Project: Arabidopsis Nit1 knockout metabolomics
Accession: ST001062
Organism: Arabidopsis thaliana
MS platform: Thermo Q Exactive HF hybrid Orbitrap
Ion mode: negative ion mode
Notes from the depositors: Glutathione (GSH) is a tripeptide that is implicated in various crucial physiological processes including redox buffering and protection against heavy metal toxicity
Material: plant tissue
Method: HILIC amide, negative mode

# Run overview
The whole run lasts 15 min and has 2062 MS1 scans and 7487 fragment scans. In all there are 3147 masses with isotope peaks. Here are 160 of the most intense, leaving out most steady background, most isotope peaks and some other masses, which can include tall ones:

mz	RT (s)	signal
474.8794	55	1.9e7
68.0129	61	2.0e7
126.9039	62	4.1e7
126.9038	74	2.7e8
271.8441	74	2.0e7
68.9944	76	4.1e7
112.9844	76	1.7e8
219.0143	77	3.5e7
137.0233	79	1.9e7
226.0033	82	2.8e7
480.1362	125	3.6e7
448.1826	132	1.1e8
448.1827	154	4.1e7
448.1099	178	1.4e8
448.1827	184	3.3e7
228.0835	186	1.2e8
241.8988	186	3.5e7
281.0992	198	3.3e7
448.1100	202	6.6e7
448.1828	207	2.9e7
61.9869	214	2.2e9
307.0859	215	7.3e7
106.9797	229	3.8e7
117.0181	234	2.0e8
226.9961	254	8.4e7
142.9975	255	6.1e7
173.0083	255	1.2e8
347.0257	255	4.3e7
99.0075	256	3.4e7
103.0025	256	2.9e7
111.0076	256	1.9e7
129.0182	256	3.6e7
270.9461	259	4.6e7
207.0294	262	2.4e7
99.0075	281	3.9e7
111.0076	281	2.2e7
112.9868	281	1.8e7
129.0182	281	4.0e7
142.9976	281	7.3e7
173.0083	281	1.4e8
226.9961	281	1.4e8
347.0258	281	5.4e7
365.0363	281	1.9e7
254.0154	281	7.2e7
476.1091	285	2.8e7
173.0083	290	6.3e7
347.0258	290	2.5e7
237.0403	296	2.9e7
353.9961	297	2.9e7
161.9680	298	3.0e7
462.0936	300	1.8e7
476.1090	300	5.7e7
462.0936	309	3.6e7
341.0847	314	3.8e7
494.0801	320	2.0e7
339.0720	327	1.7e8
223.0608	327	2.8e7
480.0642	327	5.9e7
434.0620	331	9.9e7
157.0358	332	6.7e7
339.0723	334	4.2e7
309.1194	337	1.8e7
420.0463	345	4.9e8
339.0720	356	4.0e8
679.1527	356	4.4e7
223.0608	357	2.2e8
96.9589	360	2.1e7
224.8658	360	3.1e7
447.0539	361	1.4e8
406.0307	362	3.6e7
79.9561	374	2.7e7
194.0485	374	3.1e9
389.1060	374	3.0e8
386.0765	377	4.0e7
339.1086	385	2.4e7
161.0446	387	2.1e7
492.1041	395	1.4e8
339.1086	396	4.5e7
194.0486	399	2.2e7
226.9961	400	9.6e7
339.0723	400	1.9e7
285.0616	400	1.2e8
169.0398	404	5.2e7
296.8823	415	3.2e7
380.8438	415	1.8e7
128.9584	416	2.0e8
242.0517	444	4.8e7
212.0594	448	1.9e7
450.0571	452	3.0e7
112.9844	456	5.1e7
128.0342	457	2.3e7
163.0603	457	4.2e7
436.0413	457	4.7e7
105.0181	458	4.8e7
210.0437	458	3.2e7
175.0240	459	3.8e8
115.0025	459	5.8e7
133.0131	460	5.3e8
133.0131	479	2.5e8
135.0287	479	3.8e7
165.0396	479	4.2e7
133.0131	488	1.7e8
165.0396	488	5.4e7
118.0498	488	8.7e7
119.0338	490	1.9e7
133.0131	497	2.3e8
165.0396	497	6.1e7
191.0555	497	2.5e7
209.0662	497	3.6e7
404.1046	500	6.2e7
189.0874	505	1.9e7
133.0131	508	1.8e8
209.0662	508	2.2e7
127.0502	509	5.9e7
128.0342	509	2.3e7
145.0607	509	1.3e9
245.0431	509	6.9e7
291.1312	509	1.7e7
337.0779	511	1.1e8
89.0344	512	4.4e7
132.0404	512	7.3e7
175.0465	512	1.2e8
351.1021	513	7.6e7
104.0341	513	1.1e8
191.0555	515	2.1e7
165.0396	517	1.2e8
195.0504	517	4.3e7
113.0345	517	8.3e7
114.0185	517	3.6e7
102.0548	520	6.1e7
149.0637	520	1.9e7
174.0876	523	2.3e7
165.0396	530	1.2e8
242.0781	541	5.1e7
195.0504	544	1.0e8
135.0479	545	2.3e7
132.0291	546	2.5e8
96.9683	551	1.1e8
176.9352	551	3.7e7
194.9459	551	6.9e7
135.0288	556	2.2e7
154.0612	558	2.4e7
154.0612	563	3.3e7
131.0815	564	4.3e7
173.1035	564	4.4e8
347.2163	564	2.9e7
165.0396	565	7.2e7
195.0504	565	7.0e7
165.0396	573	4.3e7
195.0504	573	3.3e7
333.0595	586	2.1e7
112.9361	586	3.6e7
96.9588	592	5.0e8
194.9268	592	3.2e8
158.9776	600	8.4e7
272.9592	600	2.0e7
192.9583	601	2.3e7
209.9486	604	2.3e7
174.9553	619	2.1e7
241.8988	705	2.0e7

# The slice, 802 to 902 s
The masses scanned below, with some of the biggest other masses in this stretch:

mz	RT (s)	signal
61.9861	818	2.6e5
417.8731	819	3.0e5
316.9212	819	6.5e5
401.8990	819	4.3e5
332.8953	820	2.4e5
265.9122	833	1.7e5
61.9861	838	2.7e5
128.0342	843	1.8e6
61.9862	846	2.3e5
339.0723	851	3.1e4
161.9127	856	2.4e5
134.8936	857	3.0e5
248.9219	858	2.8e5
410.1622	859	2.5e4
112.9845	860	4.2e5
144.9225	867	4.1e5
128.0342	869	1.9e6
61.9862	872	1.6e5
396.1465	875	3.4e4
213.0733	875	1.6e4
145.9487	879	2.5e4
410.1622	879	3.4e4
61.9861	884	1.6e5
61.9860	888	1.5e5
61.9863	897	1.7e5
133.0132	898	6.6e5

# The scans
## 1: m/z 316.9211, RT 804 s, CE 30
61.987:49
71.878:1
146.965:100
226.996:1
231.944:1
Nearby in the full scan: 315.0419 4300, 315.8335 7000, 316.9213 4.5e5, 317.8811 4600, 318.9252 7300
Reads as salt cluster ion (N4O12Na3-). This scan alone may not settle the call.

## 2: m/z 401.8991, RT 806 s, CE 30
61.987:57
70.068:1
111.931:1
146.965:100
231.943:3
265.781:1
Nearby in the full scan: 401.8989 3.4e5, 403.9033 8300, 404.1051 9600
Reads as salt cluster ion (N5O15Na4-).

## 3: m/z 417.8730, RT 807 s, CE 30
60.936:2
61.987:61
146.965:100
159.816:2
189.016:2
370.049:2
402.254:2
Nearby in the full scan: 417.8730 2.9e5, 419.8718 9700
Likely inorganic or metal-containing ion.

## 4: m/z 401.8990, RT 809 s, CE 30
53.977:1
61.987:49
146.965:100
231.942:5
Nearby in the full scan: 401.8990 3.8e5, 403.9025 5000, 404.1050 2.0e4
Reads as salt cluster ion (N5O15Na4-).

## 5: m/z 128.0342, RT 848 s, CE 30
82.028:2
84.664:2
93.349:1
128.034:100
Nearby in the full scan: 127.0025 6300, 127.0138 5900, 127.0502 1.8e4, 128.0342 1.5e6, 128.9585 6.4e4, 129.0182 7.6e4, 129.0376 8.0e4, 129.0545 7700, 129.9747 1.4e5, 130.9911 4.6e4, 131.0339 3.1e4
Composition C5H6NO3-; not identified further. This scan alone may not settle the call.

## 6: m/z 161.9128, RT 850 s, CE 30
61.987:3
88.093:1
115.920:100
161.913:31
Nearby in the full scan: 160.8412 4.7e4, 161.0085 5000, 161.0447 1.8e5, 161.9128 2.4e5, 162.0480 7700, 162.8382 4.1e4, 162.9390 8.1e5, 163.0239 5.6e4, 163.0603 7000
Likely inorganic or metal-containing ion. This scan alone may not settle the call.

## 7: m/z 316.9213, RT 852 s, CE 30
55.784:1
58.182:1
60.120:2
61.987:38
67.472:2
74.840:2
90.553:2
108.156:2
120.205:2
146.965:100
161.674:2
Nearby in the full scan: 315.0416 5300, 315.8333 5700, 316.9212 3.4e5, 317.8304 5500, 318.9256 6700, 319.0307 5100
Reads as salt cluster ion (N4O12Na3-). This scan alone may not settle the call.

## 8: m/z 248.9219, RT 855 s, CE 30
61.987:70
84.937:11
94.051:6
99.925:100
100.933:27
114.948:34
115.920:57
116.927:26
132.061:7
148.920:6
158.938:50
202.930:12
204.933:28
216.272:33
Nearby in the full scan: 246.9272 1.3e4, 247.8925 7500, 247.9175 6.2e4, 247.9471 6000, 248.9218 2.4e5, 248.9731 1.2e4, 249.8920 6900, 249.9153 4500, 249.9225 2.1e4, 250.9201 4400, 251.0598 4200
Likely inorganic or metal-containing ion.

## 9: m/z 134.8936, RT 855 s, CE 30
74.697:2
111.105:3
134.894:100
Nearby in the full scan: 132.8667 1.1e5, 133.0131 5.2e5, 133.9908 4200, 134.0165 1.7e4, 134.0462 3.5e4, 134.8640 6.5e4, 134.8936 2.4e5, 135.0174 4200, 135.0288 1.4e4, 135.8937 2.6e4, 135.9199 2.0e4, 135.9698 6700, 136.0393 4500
Likely inorganic or metal-containing ion. This scan alone may not settle the call.

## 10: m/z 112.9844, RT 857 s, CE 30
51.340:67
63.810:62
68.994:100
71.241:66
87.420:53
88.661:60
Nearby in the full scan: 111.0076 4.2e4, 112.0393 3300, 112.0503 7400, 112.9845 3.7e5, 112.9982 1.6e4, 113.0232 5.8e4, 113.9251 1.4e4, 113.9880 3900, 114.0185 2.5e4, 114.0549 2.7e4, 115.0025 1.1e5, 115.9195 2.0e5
Composition C2F3O2-; not identified further. This scan alone may not settle the call. Much of the strong signal is not assigned to this ion.

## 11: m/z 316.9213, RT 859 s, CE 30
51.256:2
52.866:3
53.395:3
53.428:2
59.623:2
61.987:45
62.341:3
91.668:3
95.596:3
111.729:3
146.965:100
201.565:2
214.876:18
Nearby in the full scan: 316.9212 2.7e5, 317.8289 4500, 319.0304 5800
Likely inorganic or metal-containing ion.

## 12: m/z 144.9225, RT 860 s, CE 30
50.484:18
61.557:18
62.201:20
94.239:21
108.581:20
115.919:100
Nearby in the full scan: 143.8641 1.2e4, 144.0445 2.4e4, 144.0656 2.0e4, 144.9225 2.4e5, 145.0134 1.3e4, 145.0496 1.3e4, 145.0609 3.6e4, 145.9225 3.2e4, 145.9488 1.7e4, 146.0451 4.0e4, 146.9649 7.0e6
Likely inorganic or metal-containing ion. This scan alone may not settle the call.

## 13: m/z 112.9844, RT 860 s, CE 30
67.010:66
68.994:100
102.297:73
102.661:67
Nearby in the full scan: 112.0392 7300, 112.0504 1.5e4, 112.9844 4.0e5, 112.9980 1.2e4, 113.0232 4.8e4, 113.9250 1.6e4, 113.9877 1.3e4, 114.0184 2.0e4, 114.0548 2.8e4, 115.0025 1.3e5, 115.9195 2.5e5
Composition C2F3O2-; not identified further. This scan alone may not settle the call. Much of the strong signal is not assigned to this ion.

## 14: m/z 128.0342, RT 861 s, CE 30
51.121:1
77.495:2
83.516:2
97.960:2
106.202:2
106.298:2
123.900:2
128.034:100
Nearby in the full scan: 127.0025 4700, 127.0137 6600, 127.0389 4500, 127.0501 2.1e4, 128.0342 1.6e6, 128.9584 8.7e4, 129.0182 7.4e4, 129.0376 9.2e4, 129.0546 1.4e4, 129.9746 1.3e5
Composition C5H6NO3-; not identified further. This scan alone may not settle the call.

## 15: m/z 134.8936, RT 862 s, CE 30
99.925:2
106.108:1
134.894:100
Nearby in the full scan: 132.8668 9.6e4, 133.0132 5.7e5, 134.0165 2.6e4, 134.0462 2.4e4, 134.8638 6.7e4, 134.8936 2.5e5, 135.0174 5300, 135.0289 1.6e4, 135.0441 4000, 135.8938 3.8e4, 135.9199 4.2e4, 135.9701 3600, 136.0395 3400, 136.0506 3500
Likely inorganic or metal-containing ion.

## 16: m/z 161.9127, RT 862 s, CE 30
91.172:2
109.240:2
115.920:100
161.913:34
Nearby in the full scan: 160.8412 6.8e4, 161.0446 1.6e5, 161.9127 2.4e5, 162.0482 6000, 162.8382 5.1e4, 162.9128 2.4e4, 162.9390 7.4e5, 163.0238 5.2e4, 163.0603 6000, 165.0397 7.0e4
Likely inorganic or metal-containing ion. This scan alone may not settle the call.

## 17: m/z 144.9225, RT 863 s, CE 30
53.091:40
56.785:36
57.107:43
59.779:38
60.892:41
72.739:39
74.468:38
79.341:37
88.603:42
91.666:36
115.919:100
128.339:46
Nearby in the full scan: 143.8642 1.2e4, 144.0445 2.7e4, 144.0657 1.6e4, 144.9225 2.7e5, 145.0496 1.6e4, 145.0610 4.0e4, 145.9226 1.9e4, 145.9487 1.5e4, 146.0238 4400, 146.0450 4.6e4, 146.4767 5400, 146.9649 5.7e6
Likely inorganic or metal-containing ion. This scan alone may not settle the call.

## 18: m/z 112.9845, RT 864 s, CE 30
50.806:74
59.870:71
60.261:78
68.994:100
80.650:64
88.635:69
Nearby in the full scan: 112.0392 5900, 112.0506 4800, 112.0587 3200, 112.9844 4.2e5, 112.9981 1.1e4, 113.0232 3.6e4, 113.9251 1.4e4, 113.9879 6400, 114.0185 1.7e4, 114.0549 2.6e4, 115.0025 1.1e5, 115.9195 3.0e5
Composition C2F3O2-; not identified further. This scan alone may not settle the call. Much of the strong signal is not assigned to this ion.

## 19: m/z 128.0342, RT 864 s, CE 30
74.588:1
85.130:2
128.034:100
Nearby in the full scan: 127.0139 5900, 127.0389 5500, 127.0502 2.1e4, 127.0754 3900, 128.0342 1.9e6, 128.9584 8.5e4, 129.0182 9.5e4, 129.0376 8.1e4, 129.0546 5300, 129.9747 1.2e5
Tentative composition C5H6NO3-. This scan alone may not settle the call.

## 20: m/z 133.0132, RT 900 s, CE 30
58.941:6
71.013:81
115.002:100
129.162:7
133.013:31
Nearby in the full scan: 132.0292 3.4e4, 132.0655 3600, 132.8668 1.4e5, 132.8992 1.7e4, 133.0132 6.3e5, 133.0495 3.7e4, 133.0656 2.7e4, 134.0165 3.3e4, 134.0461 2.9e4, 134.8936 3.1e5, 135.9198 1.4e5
Tentative composition C4H5O5-.
Peak assignments: 71.013 C3H3O2- (loss of CH2O3); 115.002 C4H3O4- (loss of H2O); 133.013 C4H5O5- (precursor)

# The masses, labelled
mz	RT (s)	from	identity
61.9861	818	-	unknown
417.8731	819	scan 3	probably an inorganic or metal-containing ion
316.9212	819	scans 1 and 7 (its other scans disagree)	probably a salt cluster ion
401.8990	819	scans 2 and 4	probably a salt cluster ion
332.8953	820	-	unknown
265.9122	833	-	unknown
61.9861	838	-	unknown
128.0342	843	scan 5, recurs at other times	probably C5H6NO3- (perhaps background, or a peak's tail)
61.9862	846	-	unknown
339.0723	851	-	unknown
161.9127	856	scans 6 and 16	probably an inorganic or metal-containing ion
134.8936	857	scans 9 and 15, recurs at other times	probably an inorganic or metal-containing ion (perhaps background, or a peak's tail)
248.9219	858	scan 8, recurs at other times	probably an inorganic or metal-containing ion (perhaps background, or a peak's tail)
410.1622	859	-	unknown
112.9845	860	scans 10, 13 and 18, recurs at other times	probably C2F3O2- (the spectrum may be mixed) (perhaps background, or a peak's tail)
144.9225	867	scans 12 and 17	probably an inorganic or metal-containing ion
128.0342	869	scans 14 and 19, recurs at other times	probably C5H6NO3- (perhaps background, or a peak's tail)
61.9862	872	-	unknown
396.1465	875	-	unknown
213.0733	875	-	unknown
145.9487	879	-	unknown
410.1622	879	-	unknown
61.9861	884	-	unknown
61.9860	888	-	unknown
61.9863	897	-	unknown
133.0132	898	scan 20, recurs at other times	tentatively C4H5O5- (perhaps background, or a peak's tail)